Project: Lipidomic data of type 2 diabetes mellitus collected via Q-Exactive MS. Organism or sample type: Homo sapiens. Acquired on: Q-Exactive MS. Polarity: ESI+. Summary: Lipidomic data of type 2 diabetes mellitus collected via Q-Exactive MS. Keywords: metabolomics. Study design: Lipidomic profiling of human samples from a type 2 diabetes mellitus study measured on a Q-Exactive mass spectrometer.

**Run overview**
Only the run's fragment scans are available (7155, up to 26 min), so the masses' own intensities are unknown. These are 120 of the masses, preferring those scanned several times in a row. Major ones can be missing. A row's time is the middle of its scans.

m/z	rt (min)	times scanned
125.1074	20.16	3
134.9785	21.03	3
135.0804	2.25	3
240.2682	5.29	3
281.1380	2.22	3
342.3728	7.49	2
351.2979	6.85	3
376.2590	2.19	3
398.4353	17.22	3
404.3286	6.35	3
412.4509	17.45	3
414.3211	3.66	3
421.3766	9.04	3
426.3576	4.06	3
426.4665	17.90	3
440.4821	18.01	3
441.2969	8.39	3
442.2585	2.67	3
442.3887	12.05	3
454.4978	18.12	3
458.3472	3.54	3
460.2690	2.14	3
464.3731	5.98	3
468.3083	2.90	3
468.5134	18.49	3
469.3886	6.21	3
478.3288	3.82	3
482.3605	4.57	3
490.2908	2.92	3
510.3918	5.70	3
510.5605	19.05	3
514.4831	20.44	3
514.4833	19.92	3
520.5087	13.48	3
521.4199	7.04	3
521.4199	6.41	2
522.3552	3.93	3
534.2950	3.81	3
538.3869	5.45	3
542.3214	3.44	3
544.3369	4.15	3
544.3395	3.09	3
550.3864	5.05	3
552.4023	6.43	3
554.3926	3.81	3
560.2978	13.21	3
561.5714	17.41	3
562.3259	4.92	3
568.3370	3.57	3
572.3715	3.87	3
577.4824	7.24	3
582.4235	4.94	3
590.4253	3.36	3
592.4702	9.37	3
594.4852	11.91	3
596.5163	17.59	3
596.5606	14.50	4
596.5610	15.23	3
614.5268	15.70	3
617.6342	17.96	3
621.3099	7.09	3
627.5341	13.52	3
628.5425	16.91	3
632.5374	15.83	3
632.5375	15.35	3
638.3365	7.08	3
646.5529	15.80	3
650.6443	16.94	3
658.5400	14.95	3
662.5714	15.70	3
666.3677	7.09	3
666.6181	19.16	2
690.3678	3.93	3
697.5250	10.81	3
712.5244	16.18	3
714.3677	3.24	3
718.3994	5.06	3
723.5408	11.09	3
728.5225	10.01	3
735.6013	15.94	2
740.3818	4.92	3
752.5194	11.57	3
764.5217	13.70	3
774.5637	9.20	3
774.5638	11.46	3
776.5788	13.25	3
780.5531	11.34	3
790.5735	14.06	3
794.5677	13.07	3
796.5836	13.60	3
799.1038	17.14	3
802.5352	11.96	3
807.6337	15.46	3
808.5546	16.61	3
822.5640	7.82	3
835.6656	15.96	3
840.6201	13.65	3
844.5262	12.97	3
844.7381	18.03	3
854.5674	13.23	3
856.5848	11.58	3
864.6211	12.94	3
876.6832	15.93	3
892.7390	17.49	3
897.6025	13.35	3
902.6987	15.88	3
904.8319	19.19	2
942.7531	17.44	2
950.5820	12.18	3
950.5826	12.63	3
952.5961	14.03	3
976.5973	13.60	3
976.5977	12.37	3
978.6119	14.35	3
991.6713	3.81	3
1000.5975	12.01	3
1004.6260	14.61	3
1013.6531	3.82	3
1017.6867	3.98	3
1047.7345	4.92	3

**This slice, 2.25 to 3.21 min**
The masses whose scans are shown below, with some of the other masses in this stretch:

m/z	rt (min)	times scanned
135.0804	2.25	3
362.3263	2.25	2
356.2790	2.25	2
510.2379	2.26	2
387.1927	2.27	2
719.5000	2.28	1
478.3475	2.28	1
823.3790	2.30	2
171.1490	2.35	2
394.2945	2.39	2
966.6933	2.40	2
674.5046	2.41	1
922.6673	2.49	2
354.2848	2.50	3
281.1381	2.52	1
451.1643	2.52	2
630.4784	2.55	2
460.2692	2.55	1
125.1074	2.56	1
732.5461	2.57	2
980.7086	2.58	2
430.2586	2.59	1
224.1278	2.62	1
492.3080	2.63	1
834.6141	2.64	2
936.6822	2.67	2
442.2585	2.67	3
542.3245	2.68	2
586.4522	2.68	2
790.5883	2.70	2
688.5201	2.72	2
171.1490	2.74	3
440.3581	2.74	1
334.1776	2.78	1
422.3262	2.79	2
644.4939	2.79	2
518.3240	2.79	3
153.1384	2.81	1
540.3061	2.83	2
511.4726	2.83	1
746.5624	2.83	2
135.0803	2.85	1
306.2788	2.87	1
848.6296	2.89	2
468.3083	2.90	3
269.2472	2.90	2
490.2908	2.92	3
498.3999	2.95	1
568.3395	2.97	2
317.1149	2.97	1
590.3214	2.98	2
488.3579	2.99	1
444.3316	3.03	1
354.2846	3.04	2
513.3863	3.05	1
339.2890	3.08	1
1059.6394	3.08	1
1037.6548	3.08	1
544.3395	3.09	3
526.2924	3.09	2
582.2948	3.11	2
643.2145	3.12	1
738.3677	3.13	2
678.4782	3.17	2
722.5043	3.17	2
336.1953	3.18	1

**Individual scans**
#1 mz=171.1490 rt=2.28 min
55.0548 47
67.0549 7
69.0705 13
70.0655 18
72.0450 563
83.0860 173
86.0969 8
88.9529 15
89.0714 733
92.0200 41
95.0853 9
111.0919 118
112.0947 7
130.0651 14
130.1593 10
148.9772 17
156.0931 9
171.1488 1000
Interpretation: Likely formula C9H18N2O ([M+H]+, ion C9H19N2O+).
Ranked candidates for C9H18N2O [M+H]+: 3-Cyclohexyl-1,1-dimethylurea, CN(C)C(=O)NC1CCCCC1: 28%; other: 72%
Peak assignments: 171.1488: precursor; 111.0919: C6H11N2+ (loss of C3H8O); 89.0714: C3H9N2O+ (loss of C6H10); 83.0860: C6H11+ (loss of C3H8N2O); 72.0450: C3H6NO+ (loss of C6H13N); 55.0548: C4H7+ (loss of C5H12N2O)

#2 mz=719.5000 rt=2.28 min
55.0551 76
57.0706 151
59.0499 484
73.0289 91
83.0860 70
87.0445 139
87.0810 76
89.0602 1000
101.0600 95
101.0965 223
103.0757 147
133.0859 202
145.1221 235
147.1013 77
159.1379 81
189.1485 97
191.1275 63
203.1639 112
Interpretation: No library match. Formula: undetermined. By mass alone: 159.1379 C9H19O2+, 133.0859 C6H13O3+, 103.0757 C5H11O2+, 101.0965 C6H13O+, 101.0600 C5H9O2+, 89.0602 C4H9O2+, 87.0810 C5H11O+, 87.0445 C4H7O2+, 83.0860 C6H11+, 73.0289 C3H5O2+. Commonly read as 133.0859 (polyethylene glycol unit), 89.0602 (polyethylene glycol unit), though other structures fit.

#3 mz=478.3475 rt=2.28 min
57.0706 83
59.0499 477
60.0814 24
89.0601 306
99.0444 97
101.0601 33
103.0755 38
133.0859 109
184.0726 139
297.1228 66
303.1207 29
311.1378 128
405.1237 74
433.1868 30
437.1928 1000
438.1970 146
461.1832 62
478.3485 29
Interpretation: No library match. Formula: undetermined. By mass alone: 133.0859 C6H13O3+, 99.0444 C5H7O2+, 89.0601 C4H9O2+. Commonly read as 89.0601 (polyethylene glycol unit), though other structures fit.

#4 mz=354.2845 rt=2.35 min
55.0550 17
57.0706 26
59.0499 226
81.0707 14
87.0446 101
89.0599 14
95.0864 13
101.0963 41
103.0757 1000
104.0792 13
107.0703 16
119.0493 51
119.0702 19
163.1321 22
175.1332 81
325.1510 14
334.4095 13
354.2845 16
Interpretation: Likely formula C17H36O6 ([M+NH4]+, ion C17H40NO6+). Class: Organooxygen compounds.
Ranked candidates for C17H36O6 [M+NH4]+: CCCCOCCOCCOCOCCOCCOCCCC: 42%; other: 58%
Peak assignments: 354.2845: precursor; 175.1332: C9H19O3+; 119.0493: C8H7O+; 103.0757: C5H11O2+; 101.0963: C6H13O+; 87.0446: C4H7O2+; 59.0499: C3H7O+

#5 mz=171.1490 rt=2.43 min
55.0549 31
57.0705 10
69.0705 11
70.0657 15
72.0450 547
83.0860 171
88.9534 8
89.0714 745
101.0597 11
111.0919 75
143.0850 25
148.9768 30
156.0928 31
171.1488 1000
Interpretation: Likely formula C9H18N2O ([M+H]+, ion C9H19N2O+).
Ranked candidates for C9H18N2O [M+H]+: 3-Cyclohexyl-1,1-dimethylurea, CN(C)C(=O)NC1CCCCC1: 28%; other: 72%
Peak assignments: 171.1488: precursor; 111.0919: C6H11N2+ (loss of C3H8O); 89.0714: C3H9N2O+ (loss of C6H10); 83.0860: C6H11+ (loss of C3H8N2O); 72.0450: C3H6NO+ (loss of C6H13N); 55.0549: C4H7+ (loss of C5H12N2O)

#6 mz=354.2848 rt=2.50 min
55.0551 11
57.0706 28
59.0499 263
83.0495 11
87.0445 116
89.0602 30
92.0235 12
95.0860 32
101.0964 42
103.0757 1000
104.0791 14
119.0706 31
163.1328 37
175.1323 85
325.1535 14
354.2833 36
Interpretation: Likely formula C17H36O6 ([M+NH4]+, ion C17H40NO6+). Class: Organooxygen compounds.
Ranked candidates for C17H36O6 [M+NH4]+: CCCCOCCOCCOCOCCOCCOCCCC: 42%; other: 58%
Peak assignments: 354.2833: precursor; 103.0757: C5H11O2+; 101.0964: C6H13O+; 87.0445: C4H7O2+; 59.0499: C3H7O+

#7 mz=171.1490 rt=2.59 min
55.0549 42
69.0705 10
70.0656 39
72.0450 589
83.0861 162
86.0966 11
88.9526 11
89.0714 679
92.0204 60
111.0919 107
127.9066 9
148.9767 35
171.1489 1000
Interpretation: Likely formula C9H18N2O ([M+H]+, ion C9H19N2O+).
Ranked candidates for C9H18N2O [M+H]+: 3-Cyclohexyl-1,1-dimethylurea, CN(C)C(=O)NC1CCCCC1: 28%; other: 72%
Peak assignments: 171.1489: precursor; 111.0919: C6H11N2+ (loss of C3H8O); 89.0714: C3H9N2O+ (loss of C6H10); 83.0861: C6H11+ (loss of C3H8N2O); 72.0450: C3H6NO+ (loss of C6H13N); 70.0656: C4H8N+ (loss of C5H11NO); 55.0549: C4H7+ (loss of C5H12N2O)

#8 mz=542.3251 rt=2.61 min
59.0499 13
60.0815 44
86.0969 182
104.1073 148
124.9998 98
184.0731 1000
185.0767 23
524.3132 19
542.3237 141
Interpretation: LPC 20:5, C28H48NO7P, [M+H]+; lysophosphatidylcholine by its class-specific fragments.
Peak assignments: 542.3237: precursor; 184.0731: C5H15NO4P+; 124.9998: C2H6O4P+; 104.1073: C5H14NO+; 86.0969: C5H12N+; 60.0815: C3H10N+

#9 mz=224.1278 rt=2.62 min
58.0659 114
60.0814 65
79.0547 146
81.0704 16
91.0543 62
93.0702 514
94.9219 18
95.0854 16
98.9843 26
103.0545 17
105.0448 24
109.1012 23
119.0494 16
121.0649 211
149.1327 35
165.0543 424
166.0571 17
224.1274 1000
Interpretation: Ion formula C12H18NO3+; adduct and structure open.
Ranked candidates for C12H18NO3 [M]+: tyrosine betaine, C[N+](C)(C)C(Cc1ccc(O)cc1)C(=O)O: 10%; C[N+](C)(C)CC(OC(=O)O)c1ccccc1 (in silico): 5%; other: 85%
Peak assignments: 224.1274: precursor; 165.0543: C9H9O3+ (loss of C3H9N); 149.1327: C11H17+ (loss of CHNO3); 121.0649: C8H9O+ (loss of C4H9NO2); 109.1012: C8H13+ (loss of C4H5NO3); 93.0702: C7H9+ (loss of C5H9NO3); 91.0543: C7H7+ (loss of C5H11NO3); 79.0547: C6H7+ (loss of C6H11NO3); 60.0814: C3H10N+ (loss of C9H8O3); 58.0659: C3H8N+ (loss of C9H10O3)

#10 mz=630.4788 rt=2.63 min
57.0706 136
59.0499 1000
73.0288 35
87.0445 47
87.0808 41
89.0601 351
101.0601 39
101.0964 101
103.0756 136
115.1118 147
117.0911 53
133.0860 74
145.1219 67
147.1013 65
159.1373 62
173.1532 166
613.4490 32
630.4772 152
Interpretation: Likely formula C31H64O11 ([M+NH4]+, ion C31H68NO11+). Class: Organooxygen compounds.
Peak assignments: 630.4772: precursor; 173.1532: C10H21O2+; 147.1013: C7H15O3+; 145.1219: C8H17O2+; 133.0860: C6H13O3+; 117.0911: C6H13O2+; 115.1118: C7H15O+; 103.0756: C5H11O2+; 101.0964: C6H13O+; 89.0601: C4H9O2+; 87.0808: C5H11O+; 87.0445: C4H7O2+; 59.0499: C3H7O+; 57.0706: C4H9+

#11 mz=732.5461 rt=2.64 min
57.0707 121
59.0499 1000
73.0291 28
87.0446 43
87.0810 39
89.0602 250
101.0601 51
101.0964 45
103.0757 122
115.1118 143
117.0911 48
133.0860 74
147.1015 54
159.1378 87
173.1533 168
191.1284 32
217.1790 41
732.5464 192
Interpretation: Likely formula C36H74O13 ([M+NH4]+, ion C36H78NO13+). Class: Organooxygen compounds.
Peak assignments: 732.5464: precursor; 173.1533: C10H21O2+; 159.1378: C9H19O2+; 147.1015: C7H15O3+; 133.0860: C6H13O3+; 117.0911: C6H13O2+; 115.1118: C7H15O+; 103.0757: C5H11O2+; 101.0964: C6H13O+; 101.0601: C5H9O2+; 89.0602: C4H9O2+; 87.0446: C4H7O2+; 59.0499: C3H7O+; 57.0707: C4H9+

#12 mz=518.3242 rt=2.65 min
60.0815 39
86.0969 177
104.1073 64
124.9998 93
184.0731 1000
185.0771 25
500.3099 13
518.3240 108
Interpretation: Lipid: LPC 18:3 (C26H48NO7P, [M+H]+). The chain is known only by its carbons and double bonds.
Peak assignments: 518.3240: precursor; 184.0731: C5H15NO4P+; 124.9998: C2H6O4P+; 104.1073: C5H14NO+; 86.0969: C5H12N+

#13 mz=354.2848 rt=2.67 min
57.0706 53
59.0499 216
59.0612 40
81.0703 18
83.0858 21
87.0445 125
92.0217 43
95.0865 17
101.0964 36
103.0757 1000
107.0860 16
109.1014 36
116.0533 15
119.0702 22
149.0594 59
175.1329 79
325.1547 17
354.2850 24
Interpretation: Likely formula C17H36O6 ([M+NH4]+, ion C17H40NO6+). Class: Organooxygen compounds.
Ranked candidates for C17H36O6 [M+NH4]+: CCCCOCCOCCOCOCCOCCOCCCC: 41%; other: 59%
Peak assignments: 354.2850: precursor; 175.1329: C9H19O3+; 103.0757: C5H11O2+; 87.0445: C4H7O2+; 59.0499: C3H7O+; 57.0706: C4H9+

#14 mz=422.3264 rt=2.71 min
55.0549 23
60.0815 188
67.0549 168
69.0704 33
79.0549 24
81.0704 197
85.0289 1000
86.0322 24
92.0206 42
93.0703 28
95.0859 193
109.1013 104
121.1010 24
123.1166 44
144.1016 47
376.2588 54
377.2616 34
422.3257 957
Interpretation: acylcarnitine; CAR 18:3; C25H43NO4; [M+H]+.
Peak assignments: 422.3257: precursor; 144.1016: C7H14NO2+; 123.1166: C9H15+; 109.1013: C8H13+; 95.0859: C7H11+; 85.0289: C4H5O2+; 81.0704: C6H9+; 67.0549: C5H7+; 60.0815: C3H10N+

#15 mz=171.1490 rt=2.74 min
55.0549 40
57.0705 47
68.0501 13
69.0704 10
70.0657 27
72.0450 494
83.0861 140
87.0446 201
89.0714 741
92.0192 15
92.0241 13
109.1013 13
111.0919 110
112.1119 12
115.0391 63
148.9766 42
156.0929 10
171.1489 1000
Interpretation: Likely formula C9H18N2O ([M+H]+, ion C9H19N2O+).
Ranked candidates for C9H18N2O [M+H]+: 3-Cyclohexyl-1,1-dimethylurea, CN(C)C(=O)NC1CCCCC1: 28%; other: 72%
Peak assignments: 171.1489: precursor; 111.0919: C6H11N2+ (loss of C3H8O); 89.0714: C3H9N2O+ (loss of C6H10); 83.0861: C6H11+ (loss of C3H8N2O); 72.0450: C3H6NO+ (loss of C6H13N); 57.0705: C4H9+ (loss of C5H10N2O); 55.0549: C4H7+ (loss of C5H12N2O)

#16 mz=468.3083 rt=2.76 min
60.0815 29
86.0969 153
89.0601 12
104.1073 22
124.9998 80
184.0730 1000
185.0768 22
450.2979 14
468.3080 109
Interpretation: Level 3: LPC 14:0 | C22H46NO7P | [M+H]+.
Peak assignments: 468.3080: precursor; 184.0730: C5H15NO4P+; 124.9998: C2H6O4P+; 86.0969: C5H12N+

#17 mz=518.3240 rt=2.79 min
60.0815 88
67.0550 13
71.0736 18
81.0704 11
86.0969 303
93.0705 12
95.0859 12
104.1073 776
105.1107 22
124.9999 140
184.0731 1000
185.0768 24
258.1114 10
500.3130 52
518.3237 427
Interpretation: [M+H]+ of LPC 18:3, C26H48NO7P (rule-based lipid annotation).
Peak assignments: 518.3237: precursor; 184.0731: C5H15NO4P+; 124.9999: C2H6O4P+; 104.1073: C5H14NO+; 86.0969: C5H12N+; 60.0815: C3H10N+

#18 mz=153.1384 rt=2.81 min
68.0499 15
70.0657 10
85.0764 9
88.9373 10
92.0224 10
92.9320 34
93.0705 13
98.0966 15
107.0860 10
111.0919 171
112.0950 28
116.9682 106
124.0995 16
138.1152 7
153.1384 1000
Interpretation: Ion formula C9H17N2+; adduct and structure open.
Peak assignments: 153.1384: precursor; 111.0919: C6H11N2+ (loss of C3H6); 107.0860: C8H11+ (loss of CH6N2); 98.0966: C6H12N+ (loss of C3H5N); 93.0705: C7H9+ (loss of C2H8N2); 85.0764: C4H9N2+ (loss of C5H8); 70.0657: C4H8N+ (loss of C5H9N); 68.0499: C4H6N+ (loss of C5H11N)

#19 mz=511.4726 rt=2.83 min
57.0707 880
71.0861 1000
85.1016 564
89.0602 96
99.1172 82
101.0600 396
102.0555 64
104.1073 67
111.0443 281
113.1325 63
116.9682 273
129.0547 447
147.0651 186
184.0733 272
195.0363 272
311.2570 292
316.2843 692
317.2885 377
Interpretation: Ion formula C32H63O4+; adduct and structure open. Class: Fatty Acyls.
Peak assignments: 147.0651: C6H11O4+; 129.0547: C6H9O3+; 113.1325: C8H17+; 111.0443: C6H7O2+; 101.0600: C5H9O2+; 99.1172: C7H15+; 85.1016: C6H13+; 71.0861: C5H11+; 57.0707: C4H9+

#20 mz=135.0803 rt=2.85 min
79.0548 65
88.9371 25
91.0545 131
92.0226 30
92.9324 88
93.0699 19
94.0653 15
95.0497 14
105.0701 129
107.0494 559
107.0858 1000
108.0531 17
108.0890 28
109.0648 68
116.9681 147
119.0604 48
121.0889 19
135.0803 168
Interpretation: Ion formula C9H11O+; adduct and structure open. May be an in-source fragment.
Peak assignments: 135.0803: precursor; 109.0648: C7H9O+ (loss of C2H2); 107.0858: C8H11+ (loss of CO); 107.0494: C7H7O+ (loss of C2H4); 105.0701: C8H9+ (loss of CH2O); 91.0545: C7H7+ (loss of C2H4O); 79.0548: C6H7+ (loss of C3H4O)

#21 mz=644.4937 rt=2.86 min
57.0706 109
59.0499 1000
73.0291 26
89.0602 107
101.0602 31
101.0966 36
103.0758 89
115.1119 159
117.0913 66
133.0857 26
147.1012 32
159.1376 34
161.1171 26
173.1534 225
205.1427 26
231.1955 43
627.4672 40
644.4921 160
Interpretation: Likely formula C32H66O11 ([M+NH4]+, ion C32H70NO11+). Class: Organooxygen compounds.
Peak assignments: 644.4921: precursor; 231.1955: C13H27O3+; 173.1534: C10H21O2+; 117.0913: C6H13O2+; 115.1119: C7H15O+; 103.0758: C5H11O2+; 89.0602: C4H9O2+; 59.0499: C3H7O+; 57.0706: C4H9+

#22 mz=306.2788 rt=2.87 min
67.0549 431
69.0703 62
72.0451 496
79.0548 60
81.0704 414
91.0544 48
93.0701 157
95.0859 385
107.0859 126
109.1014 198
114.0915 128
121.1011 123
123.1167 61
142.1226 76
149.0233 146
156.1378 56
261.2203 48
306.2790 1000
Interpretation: Probably FA 18:3 amide of dimethylamine, C20H35NO, as [M+H]+.
Peak assignments: 306.2790: precursor; 156.1378: C9H18NO+ (loss of C11H18); 142.1226: C8H16NO+ (loss of C12H20); 123.1167: C9H15+ (loss of C11H21NO); 121.1011: C9H13+ (loss of C11H23NO); 114.0915: C6H12NO+ (loss of C14H24); 109.1014: C8H13+ (loss of C12H23NO); 107.0859: C8H11+ (loss of C12H25NO); 95.0859: C7H11+; 93.0701: C7H9+; 91.0544: C7H7+; 81.0704: C6H9+; 79.0548: C6H7+; 72.0451: C3H6NO+; 69.0703: C5H9+; 67.0549: C5H7+

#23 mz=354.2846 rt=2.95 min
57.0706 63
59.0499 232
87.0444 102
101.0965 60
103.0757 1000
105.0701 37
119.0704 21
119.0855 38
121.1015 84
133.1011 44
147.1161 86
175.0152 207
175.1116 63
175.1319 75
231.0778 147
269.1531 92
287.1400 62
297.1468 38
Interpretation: Likely formula C17H36O6 ([M+NH4]+, ion C17H40NO6+). Class: Organooxygen compounds.
Ranked candidates for C17H36O6 [M+NH4]+: CCCCOCCOCCOCOCCOCCOCCCC: 40%; other: 60%
Peak assignments: 175.1116: C12H15O+; 133.1011: C10H13+; 121.1015: C9H13+; 103.0757: C5H11O2+; 101.0965: C6H13O+; 87.0444: C4H7O2+; 59.0499: C3H7O+; 57.0706: C4H9+

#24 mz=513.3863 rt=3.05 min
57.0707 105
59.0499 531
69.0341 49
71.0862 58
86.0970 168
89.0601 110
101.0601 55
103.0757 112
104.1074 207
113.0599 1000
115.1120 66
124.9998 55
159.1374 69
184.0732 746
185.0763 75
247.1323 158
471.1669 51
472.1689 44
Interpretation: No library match. Formula: undetermined. By mass alone: 115.1120 C7H15O+, 113.0599 C6H9O2+, 104.1074 C5H14NO+, 103.0757 C5H11O2+, 101.0601 C5H9O2+, 89.0601 C4H9O2+, 86.0970 C5H12N+, 71.0862 C5H11+. Commonly read as 104.1074 (choline), though other structures fit.

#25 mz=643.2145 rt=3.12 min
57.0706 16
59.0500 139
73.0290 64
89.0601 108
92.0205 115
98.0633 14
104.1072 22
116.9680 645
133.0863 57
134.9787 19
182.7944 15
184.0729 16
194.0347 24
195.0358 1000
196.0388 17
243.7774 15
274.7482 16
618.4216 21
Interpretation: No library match. Formula: undetermined. By mass alone: 133.0863 C6H13O3+, 89.0601 C4H9O2+, 73.0290 C3H5O2+.

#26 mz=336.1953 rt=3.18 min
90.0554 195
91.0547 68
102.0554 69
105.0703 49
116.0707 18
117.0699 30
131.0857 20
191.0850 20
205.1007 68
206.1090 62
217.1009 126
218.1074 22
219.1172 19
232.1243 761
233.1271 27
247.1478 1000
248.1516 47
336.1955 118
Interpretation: Likely formula C22H25NO2 ([M+H]+, ion C22H26NO2+).
Ranked candidates for C22H25NO2 [M+H]+: COC(=O)N(C)CCC=C1c2ccccc2C(C)(C)c2ccccc21 (in silico): 14%; other: 86%
Peak assignments: 336.1955: precursor; 232.1243: C18H16+•; 217.1009: C17H13+ (loss of C5H13NO2); 205.1007: C16H13+ (loss of C6H13NO2); 105.0703: C8H9+; 102.0554: C4H8NO2+; 91.0547: C7H7+; 90.0554: C3H8NO2+

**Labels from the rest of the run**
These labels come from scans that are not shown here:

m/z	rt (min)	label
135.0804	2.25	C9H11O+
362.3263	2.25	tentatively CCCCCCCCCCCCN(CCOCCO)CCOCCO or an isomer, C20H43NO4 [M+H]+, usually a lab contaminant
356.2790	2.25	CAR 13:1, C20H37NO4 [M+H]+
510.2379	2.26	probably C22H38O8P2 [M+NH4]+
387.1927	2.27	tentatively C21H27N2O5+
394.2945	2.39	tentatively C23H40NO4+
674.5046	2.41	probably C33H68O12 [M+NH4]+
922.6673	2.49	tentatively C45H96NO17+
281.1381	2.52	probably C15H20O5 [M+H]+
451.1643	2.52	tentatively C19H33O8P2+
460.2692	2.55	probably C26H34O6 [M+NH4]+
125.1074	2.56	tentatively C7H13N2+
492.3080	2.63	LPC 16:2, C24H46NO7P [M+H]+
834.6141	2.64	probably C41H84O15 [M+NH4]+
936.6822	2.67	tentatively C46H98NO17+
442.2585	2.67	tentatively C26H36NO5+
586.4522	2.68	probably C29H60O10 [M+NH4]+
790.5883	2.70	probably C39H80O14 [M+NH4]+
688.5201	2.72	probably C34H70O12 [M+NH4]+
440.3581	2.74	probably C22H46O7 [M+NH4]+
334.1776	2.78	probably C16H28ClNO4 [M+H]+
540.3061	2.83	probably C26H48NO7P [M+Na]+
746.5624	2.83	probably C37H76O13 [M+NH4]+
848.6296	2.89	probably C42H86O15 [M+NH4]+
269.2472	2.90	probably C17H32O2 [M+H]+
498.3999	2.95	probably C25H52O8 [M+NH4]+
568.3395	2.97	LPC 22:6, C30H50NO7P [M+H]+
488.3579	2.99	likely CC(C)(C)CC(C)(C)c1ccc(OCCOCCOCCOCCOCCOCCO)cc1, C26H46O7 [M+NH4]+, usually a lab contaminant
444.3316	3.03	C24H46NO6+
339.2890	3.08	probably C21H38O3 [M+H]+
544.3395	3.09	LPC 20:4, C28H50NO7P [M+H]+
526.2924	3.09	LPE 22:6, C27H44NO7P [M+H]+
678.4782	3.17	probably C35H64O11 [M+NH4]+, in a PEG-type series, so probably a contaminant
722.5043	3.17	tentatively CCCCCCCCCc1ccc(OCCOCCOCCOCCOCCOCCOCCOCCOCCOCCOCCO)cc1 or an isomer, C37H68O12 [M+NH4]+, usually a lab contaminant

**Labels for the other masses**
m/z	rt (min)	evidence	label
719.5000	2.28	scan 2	no label
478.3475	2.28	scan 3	no label
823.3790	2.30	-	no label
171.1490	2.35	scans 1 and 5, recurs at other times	probably C9H18N2O [M+H]+ (perhaps background, or a peak's tail)
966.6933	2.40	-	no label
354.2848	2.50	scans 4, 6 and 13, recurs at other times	probably C17H36O6 [M+NH4]+ (perhaps background, or a peak's tail)
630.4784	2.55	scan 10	probably C31H64O11 [M+NH4]+
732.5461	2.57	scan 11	probably C36H74O13 [M+NH4]+
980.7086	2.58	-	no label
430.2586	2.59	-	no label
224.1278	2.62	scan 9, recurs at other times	C12H18NO3+ (perhaps background, or a peak's tail)
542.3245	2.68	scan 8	LPC 20:5, C28H48NO7P [M+H]+
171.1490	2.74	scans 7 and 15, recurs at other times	probably C9H18N2O [M+H]+ (perhaps background, or a peak's tail)
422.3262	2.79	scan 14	CAR 18:3, C25H43NO4 [M+H]+
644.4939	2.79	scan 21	probably C32H66O11 [M+NH4]+
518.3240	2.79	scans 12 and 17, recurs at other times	LPC 18:3, C26H48NO7P [M+H]+ (perhaps background, or a peak's tail)
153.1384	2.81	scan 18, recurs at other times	C9H17N2+ (perhaps background, or a peak's tail)
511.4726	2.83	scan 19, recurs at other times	C32H63O4+ (perhaps background, or a peak's tail)
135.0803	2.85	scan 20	C9H11O+
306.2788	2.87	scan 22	likely FA 18:3 amide of dimethylamine, C20H35NO [M+H]+
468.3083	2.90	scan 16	LPC 14:0, C22H46NO7P [M+H]+
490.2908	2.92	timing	probably [M+Na]+ of the molecule that gives 468.3083 (LPC 14:0)
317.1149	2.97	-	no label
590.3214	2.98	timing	probably [M+Na]+ of the molecule that gives 568.3395 (LPC 22:6)
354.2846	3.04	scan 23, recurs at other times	probably C17H36O6 [M+NH4]+ (perhaps background, or a peak's tail)
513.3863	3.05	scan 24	no label
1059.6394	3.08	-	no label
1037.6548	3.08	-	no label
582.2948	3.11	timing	probably [M+K]+ of the molecule that gives 544.3395 (LPC 20:4)
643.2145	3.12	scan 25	no label
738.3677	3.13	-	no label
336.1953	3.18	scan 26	probably C22H25NO2 [M+H]+

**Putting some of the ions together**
- At 2.90 min, 2 masses probably come from one molecule, LPC 14:0 (C22H46NO7P): 468.3083 [M+H]+ and 490.2908 [M+Na]+.
- At 2.97 min, 2 masses probably come from one molecule, LPC 22:6 (C30H50NO7P): 568.3395 [M+H]+ and 590.3214 [M+Na]+.
- At 3.09 min, 2 masses probably come from one molecule, LPC 20:4 (C28H50NO7P): 544.3395 [M+H]+ and 582.2948 [M+K]+.